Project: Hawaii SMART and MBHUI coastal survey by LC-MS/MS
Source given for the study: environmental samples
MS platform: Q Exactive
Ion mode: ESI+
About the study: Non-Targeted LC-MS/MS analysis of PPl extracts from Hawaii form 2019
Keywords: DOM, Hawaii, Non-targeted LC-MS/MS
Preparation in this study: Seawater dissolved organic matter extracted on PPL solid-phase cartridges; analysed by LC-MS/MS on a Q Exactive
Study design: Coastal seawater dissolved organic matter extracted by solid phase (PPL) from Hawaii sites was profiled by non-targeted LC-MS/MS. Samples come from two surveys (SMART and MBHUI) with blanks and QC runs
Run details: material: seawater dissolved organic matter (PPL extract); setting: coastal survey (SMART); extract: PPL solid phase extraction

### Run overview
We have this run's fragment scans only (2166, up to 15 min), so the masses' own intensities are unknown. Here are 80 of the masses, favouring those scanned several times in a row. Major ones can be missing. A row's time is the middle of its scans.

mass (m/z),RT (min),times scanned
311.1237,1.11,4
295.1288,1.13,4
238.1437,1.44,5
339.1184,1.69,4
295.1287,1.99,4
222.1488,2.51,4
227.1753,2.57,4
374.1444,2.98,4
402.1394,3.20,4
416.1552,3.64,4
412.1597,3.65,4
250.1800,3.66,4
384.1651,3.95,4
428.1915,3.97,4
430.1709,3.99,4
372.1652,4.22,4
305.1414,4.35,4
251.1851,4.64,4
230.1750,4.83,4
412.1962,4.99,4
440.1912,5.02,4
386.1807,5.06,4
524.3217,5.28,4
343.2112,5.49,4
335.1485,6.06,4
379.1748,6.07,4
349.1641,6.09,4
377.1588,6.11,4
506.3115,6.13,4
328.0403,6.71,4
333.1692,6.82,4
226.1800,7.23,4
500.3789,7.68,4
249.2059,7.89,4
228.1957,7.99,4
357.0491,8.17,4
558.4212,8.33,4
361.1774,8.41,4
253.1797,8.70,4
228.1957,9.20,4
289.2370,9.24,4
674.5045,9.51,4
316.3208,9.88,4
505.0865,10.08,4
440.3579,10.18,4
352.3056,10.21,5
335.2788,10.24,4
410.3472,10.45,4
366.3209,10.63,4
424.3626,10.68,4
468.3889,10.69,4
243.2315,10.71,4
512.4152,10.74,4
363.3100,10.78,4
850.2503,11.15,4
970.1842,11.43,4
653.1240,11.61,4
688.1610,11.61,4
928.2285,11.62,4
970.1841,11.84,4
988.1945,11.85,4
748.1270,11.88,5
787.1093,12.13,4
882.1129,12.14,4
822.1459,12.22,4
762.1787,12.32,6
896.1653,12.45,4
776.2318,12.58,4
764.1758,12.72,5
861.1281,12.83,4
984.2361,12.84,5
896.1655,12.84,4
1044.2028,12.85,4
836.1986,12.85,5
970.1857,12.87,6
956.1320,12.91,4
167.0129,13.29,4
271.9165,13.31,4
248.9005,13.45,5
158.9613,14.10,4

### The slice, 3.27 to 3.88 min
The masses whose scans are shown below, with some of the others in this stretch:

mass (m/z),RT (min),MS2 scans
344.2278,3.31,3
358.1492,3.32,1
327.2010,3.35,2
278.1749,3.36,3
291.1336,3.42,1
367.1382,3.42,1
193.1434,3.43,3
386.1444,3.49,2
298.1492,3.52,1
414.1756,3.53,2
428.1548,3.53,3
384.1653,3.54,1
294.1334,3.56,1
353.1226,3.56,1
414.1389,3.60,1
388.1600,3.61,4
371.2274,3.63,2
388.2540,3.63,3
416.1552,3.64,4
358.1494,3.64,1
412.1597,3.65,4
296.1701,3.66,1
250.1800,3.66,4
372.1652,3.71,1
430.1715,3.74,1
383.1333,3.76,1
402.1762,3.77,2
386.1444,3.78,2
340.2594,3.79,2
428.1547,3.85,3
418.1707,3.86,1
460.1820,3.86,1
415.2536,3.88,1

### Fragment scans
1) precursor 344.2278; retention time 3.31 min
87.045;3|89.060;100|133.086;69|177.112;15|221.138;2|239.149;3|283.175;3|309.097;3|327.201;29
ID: C14H30O8, seen as [M+NH4]+; assigned to heptaethylene glycol, OCCOCCOCCOCCOCCOCCOCCO. Estimated probability 0.96. Likely class: Organooxygen compounds.
Annotated peaks:
  89.060 C4H9O2+ (*CCOCCO)
  133.086 C6H13O3+ (*CCOCCOCCO)
  177.112 C8H17O4+ (*CCOCCOCCOCCO)
  327.201 C14H31O8+
Possible structures for C14H30O8 [M+NH4]+ (probability):
  heptaethylene glycol, OCCOCCOCCOCCOCCOCCOCCO, p=96%
  not listed, p=4%

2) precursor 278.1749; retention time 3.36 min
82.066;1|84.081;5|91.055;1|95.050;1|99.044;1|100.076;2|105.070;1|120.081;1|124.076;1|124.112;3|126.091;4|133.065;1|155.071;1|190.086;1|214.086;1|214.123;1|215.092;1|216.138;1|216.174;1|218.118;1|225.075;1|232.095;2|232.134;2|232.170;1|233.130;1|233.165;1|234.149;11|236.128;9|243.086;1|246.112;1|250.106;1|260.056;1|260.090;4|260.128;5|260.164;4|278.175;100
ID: Likely formula C16H23NO3 ([M+H]+, ion C16H24NO3+). Estimated probability 0.77.
Annotated peaks:
  82.066 C5H8N+
  84.081 C5H10N+
  91.055 C7H7+
  95.050 C6H7O+
  99.044 C5H7O2+
  100.076 C5H10NO+
  105.070 C8H9+
  120.081 C8H10N+
  124.076 C7H10NO+
  124.112 C8H14N+
  126.091 C7H12NO+
  133.065 C9H9O+
  155.071 C8H11O3+
  214.123 C14H16NO+
  216.138 C14H18NO+
  218.118 C13H16NO2+
  232.134 C14H18NO2+
  232.170 C15H22NO+
  234.149 C14H20NO2+
  236.128 C13H18NO3+
  260.164 C16H22NO2+
  278.175 precursor
Possible structures for C16H23NO3 [M+H]+ (probability):
  Grandisine A, CC1CC(=O)C2=C(O1)C1C(CCN3CCCC13)OC2C, p=18%
  CC1CC2=C(C(=O)C3C(CCN4CCCC34)O2)C(C)O1, p=8%
  not listed, p=74%

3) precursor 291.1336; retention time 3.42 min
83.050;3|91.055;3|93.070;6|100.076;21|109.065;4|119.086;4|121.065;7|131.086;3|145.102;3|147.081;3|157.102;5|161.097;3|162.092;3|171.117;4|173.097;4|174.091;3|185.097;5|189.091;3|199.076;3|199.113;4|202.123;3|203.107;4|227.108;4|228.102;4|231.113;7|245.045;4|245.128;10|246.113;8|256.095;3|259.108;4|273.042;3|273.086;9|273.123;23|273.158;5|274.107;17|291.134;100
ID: The ion is C15H19N2O4+. Estimated probability 0.98.
Annotated peaks:
  83.050 C5H7O+
  91.055 C7H7+
  93.070 C7H9+
  100.076 C5H10NO+
  109.065 C7H9O+
  119.086 C9H11+
  121.065 C8H9O+
  131.086 C10H11+
  145.102 C11H13+
  147.081 C10H11O+
  157.102 C12H13+
  161.097 C11H13O+
  162.092 C10H12NO+
  171.117 C13H15+
  173.097 C12H13O+
  174.091 C11H12NO+
  185.097 C13H13O+
  189.091 C12H13O2+
  199.076 C13H11O2+
  199.113 C14H15O+
  202.123 C13H16NO+
  203.107 C13H15O2+
  228.102 C14H14NO2+
  231.113 C13H15N2O2+
  246.113 C14H16NO3+
  259.108 C14H15N2O3+
  274.107 C15H16NO4+
  291.134 precursor
Possible structures for C15H18N2O4 [M+H]+ (probability):
  2-(butanoylamino)-3-(5-hydroxy-1H-indol-3-yl)propanoic acid, CCCC(=O)NC(Cc1c[nH]c2ccc(O)cc12)C(=O)O, p=7%
  COc1ccc2[nH]cc(CCNC(=O)CCC(=O)O)c2c1, p=3%
  not listed, p=90%

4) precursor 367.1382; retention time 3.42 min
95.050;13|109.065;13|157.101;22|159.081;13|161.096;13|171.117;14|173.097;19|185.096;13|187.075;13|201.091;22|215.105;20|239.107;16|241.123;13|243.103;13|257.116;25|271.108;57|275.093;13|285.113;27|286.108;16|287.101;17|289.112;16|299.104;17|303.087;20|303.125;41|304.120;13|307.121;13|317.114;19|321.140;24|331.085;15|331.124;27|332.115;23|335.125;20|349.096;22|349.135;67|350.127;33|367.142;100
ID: The ion is C18H23O8+. This scan alone may not settle the call.

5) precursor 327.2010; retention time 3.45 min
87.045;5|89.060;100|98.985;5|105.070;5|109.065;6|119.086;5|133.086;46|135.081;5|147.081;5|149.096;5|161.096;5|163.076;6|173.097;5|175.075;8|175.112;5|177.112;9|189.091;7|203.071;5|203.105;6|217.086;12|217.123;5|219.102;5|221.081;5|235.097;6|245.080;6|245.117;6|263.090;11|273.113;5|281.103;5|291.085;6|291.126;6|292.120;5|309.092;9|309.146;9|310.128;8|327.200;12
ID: Elutes with scan 1, and the two masses fit one molecule, C14H30O8, as [M+NH4]+ there and [M+H]+ here. Tentatively heptaethylene glycol, OCCOCCOCCOCCOCCOCCOCCO or a related isomer (C14H30O8, [M+H]+). Estimated probability 0.68.
Annotated peaks:
  87.045 C4H7O2+
  89.060 C4H9O2+
  105.070 C8H9+
  109.065 C7H9O+
  119.086 C9H11+
  133.086 C6H13O3+
  135.081 C9H11O+
  147.081 C10H11O+
  149.096 C10H13O+
  161.096 C11H13O+
  163.076 C10H11O2+
  173.097 C12H13O+
  175.075 C11H11O2+
  175.112 C12H15O+
  177.112 C8H17O4+
  327.200 precursor
Possible structures for C14H30O8 [M+H]+ (probability):
  heptaethylene glycol, OCCOCCOCCOCCOCCOCCOCCO, p=14%
  not listed, p=86%

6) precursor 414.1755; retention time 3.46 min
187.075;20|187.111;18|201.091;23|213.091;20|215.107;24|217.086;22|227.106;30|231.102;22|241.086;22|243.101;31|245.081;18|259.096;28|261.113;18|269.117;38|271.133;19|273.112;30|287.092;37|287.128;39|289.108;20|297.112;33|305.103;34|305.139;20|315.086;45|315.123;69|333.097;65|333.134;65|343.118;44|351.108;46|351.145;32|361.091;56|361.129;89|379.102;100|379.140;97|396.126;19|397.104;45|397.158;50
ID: Likely formula C19H24O9 ([M+NH4]+, ion C19H28NO9+). Estimated probability 0.96.
Annotated peaks:
  187.075 C12H11O2+
  187.111 C13H15O+
  201.091 C13H13O2+
  213.091 C14H13O2+
  215.107 C14H15O2+
  217.086 C13H13O3+
  231.102 C14H15O3+
  261.113 C15H17O4+
  269.117 C17H17O3+
  271.133 C17H19O3+
  273.112 C16H17O4+
  287.092 C16H15O5+
  289.108 C16H17O5+
  297.112 C18H17O4+
  305.103 C16H17O6+
  305.139 C17H21O5+
  315.086 C17H15O6+
  315.123 C18H19O5+
  333.097 C17H17O7+
  333.134 C18H21O6+
  343.118 C19H19O6+
  351.108 C17H19O8+
  351.145 C18H23O7+
  361.129 C19H21O7+
  379.140 C19H23O8+

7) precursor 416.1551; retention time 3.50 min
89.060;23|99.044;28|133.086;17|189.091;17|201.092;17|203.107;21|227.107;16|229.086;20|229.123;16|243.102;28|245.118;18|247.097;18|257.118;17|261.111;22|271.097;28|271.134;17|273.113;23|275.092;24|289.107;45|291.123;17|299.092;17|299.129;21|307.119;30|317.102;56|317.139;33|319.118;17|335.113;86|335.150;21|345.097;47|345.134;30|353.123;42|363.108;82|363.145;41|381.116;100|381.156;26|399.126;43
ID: Likely formula C18H22O10 ([M+NH4]+, ion C18H26NO10+). Estimated probability 0.98.
Annotated peaks:
  89.060 C4H9O2+
  99.044 C5H7O2+
  133.086 C6H13O3+
  189.091 C12H13O2+
  201.092 C13H13O2+
  203.107 C13H15O2+
  227.107 C15H15O2+
  229.123 C15H17O2+
  243.102 C15H15O3+
  245.118 C15H17O3+
  247.097 C14H15O4+
  257.118 C16H17O3+
  271.097 C16H15O4+
  271.134 C17H19O3+
  273.113 C16H17O4+
  275.092 C15H15O5+
  289.107 C16H17O5+
  291.123 C16H19O5+
  299.092 C17H15O5+
  307.119 C16H19O6+
  317.102 C17H17O6+
  319.118 C17H19O6+
  335.113 C17H19O7+
  345.097 C18H17O7+
  353.123 C17H21O8+
  363.108 C18H19O8+

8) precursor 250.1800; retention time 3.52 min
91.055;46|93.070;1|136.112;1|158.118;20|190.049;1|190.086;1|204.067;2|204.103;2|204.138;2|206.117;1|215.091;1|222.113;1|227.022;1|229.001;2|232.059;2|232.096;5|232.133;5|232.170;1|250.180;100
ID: Likely formula C15H23NO2 ([M+H]+, ion C15H24NO2+). This scan alone may not settle the call. Estimated probability 0.81.
Annotated peaks:
  91.055 C7H7+
  158.118 C8H16NO2+
  204.138 C13H18NO+
  250.180 precursor
Possible structures for C15H23NO2 [M+H]+ (probability):
  6-(1-phenylpropan-2-ylamino)hexanoic acid, CC(Cc1ccccc1)NCCCCCC(=O)O, p=47%
  4-methyl-2-(1-phenylpropan-2-ylamino)pentanoic acid, CC(C)CC(NC(C)Cc1ccccc1)C(=O)O, p=4%
  not listed, p=49%

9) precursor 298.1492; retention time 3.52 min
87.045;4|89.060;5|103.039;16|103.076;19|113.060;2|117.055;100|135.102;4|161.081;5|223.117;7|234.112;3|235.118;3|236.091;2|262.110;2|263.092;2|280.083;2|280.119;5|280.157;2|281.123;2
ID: Tentatively COC(=O)COCCOCCOCCOCC(=O)O (C11H20O8, [M+NH4]+). Estimated probability 0.55. Likely class: Carboxylic acids and derivatives.
Annotated peaks:
  89.060 C4H9O2+
  103.039 C4H7O3+
  103.076 C5H11O2+
  117.055 C5H9O3+
  161.081 C7H13O4+
Possible structures for C11H20O8 [M+NH4]+ (probability):
  COC(=O)COCCOCCOCCOCC(=O)O, p=55%
  not listed, p=45%

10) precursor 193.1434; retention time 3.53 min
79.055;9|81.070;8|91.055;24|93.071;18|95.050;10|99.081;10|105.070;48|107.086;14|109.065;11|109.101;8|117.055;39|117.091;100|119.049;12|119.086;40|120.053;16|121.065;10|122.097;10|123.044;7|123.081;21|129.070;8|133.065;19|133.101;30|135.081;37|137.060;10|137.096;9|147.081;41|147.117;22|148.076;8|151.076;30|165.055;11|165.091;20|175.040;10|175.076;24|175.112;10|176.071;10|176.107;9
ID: Likely formula C9H20O4 ([M+H]+, ion C9H21O4+).

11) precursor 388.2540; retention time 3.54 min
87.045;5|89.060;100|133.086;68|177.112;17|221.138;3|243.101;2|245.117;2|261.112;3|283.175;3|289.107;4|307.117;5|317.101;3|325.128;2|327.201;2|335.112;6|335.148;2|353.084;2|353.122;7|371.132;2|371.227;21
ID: [M+NH4]+ of C16H34O9; probably Octaethylene glycol, OCCOCCOCCOCCOCCOCCOCCOCCO or a near isomer. Estimated probability 0.85. Likely class: Organooxygen compounds.
Annotated peaks:
  87.045 C4H7O2+
  89.060 C4H9O2+
  133.086 C6H13O3+
  177.112 C8H17O4+
  371.227 C16H35O9+
Possible structures for C16H34O9 [M+NH4]+ (probability):
  Octaethylene glycol, OCCOCCOCCOCCOCCOCCOCCOCCO, p=48%
  not listed, p=52%

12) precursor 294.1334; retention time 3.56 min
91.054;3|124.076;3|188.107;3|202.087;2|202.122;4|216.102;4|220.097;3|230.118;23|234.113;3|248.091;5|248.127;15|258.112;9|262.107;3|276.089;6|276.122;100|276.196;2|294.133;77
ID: Likely formula C15H19NO5 ([M+H]+, ion C15H20NO5+).

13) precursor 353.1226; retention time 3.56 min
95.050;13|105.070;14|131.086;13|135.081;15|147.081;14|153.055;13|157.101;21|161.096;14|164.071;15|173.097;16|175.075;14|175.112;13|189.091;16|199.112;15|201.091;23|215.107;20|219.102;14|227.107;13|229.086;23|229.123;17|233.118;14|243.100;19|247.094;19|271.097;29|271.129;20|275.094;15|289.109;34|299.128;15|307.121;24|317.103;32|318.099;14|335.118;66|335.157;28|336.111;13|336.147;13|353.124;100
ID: The ion is C17H21O8+. Estimated probability 0.91.
Annotated peaks:
  95.050 C6H7O+
  105.070 C8H9+
  131.086 C10H11+
  135.081 C9H11O+
  147.081 C10H11O+
  153.055 C8H9O3+
  157.101 C12H13+
  161.096 C11H13O+
  173.097 C12H13O+
  175.075 C11H11O2+
  175.112 C12H15O+
  189.091 C12H13O2+
  199.112 C14H15O+
  201.091 C13H13O2+
  215.107 C14H15O2+
  219.102 C13H15O3+
  227.107 C15H15O2+
  229.086 C14H13O3+
  229.123 C15H17O2+
  233.118 C14H17O3+
  271.097 C16H15O4+
  317.103 C17H17O6+
  353.124 precursor

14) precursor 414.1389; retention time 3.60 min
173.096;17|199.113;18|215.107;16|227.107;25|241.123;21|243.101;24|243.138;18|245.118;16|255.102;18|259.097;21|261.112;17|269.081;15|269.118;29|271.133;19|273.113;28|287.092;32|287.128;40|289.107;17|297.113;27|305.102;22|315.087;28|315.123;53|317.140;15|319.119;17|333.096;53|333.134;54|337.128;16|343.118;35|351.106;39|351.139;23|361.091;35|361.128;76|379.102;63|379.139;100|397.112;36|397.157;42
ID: Likely formula C18H20O10 ([M+NH4]+, ion C18H24NO10+).

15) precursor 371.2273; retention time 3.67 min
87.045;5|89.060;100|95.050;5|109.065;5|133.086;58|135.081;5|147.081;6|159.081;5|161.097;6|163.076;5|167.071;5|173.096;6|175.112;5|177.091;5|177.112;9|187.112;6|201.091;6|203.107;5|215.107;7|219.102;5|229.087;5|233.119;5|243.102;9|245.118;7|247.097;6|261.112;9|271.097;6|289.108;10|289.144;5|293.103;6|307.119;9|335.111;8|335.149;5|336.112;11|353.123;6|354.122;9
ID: Appears at about the same time as scan 11, and together they fit one molecule, C16H34O9, as [M+NH4]+ there and [M+H]+ here. Tentatively Octaethylene glycol, OCCOCCOCCOCCOCCOCCOCCOCCO (C16H34O9, [M+H]+). Estimated probability 0.62.
Annotated peaks:
  87.045 C4H7O2+
  89.060 C4H9O2+
  95.050 C6H7O+
  109.065 C7H9O+
  133.086 C6H13O3+
  135.081 C9H11O+
  147.081 C10H11O+
  159.081 C11H11O+
  161.097 C11H13O+
  163.076 C10H11O2+
  167.071 C9H11O3+
  173.096 C12H13O+
  175.112 C12H15O+
  177.091 C11H13O2+
  177.112 C8H17O4+
  187.112 C13H15O+
  201.091 C13H13O2+
  203.107 C13H15O2+
Possible structures for C16H34O9 [M+H]+ (probability):
  Octaethylene glycol, OCCOCCOCCOCCOCCOCCOCCOCCO, p=62%
  not listed, p=38%

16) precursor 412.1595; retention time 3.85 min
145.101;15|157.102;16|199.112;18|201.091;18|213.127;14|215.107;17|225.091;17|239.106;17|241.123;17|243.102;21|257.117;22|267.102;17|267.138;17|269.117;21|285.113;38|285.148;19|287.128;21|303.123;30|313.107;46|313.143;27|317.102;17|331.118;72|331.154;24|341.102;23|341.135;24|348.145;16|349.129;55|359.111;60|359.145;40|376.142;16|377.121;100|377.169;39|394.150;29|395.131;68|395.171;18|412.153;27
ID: The ion is C19H26NO9+. Estimated probability 0.99.
Annotated peaks:
  145.101 C11H13+
  157.102 C12H13+
  199.112 C14H15O+
  201.091 C13H13O2+
  213.127 C15H17O+
  215.107 C14H15O2+
  225.091 C15H13O2+
  239.106 C16H15O2+
  241.123 C16H17O2+
  243.102 C15H15O3+
  257.117 C16H17O3+
  267.102 C17H15O3+
  269.117 C17H17O3+
  285.113 C17H17O4+
  285.148 C18H21O3+
  287.128 C17H19O4+
  303.123 C17H19O5+
  313.107 C18H17O5+
  317.102 C17H17O6+
  331.118 C18H19O6+
  341.102 C19H17O6+
  348.145 C18H22NO6+
  349.129 C18H21O7+
  376.142 C19H22NO7+
  394.150 C19H24NO8+

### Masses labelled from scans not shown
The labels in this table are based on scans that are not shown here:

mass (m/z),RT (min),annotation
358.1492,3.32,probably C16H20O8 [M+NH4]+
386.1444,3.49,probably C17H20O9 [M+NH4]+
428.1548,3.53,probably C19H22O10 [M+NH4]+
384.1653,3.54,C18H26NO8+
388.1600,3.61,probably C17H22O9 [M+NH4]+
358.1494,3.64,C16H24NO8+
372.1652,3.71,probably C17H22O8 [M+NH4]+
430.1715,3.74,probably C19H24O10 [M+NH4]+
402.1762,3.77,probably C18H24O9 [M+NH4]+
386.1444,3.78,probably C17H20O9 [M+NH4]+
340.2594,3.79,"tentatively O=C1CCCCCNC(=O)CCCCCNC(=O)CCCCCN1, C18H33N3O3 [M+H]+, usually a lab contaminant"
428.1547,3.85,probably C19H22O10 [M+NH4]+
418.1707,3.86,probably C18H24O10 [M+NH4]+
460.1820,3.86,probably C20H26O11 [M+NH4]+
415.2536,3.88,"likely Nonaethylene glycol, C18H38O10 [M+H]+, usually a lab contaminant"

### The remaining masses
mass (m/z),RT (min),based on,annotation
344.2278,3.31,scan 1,"heptaethylene glycol, C14H30O8 [M+NH4]+, usually a lab contaminant"
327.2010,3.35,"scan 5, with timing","probably [M+H]+ of the molecule that gives 344.2278 (heptaethylene glycol), usually a lab contaminant"
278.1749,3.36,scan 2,probably C16H23NO3 [M+H]+
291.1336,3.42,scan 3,C15H19N2O4+
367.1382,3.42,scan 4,probably C18H23O8+
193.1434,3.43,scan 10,probably C9H20O4 [M+H]+
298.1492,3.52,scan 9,"tentatively COC(=O)COCCOCCOCCOCC(=O)O, C11H20O8 [M+NH4]+, usually a lab contaminant"
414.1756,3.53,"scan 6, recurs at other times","probably C19H24O9 [M+NH4]+ (perhaps background, or a peak's tail)"
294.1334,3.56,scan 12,probably C15H19NO5 [M+H]+
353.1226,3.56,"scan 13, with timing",probably [M+H-H2O]+ of the molecule that gives 388.1600 (C17H22O9)
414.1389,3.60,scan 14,probably C18H20O10 [M+NH4]+
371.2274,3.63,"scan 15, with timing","probably [M+H]+ of the molecule that gives 388.2540 (likely Octaethylene glycol or an isomer), usually a lab contaminant"
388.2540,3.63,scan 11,"likely Octaethylene glycol or an isomer, C16H34O9 [M+NH4]+, usually a lab contaminant"
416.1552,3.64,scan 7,probably C18H22O10 [M+NH4]+
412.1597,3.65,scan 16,C19H26NO9+
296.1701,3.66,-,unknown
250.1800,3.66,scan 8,probably C15H23NO2 [M+H]+
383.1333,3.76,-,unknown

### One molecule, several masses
- At 3.31 min, 2 masses probably come from one molecule, heptaethylene glycol (C14H30O8), usually a lab contaminant: 344.2278 [M+NH4]+ and 327.2010 [M+H]+.
- At 3.61 min, 2 masses probably come from one molecule, C17H22O9: 388.1600 [M+NH4]+ and 353.1226 [M+H-H2O]+.
- At 3.63 min, 2 masses probably come from one molecule, likely Octaethylene glycol or an isomer (C16H34O9), usually a lab contaminant: 388.2540 [M+NH4]+ and 371.2274 [M+H]+.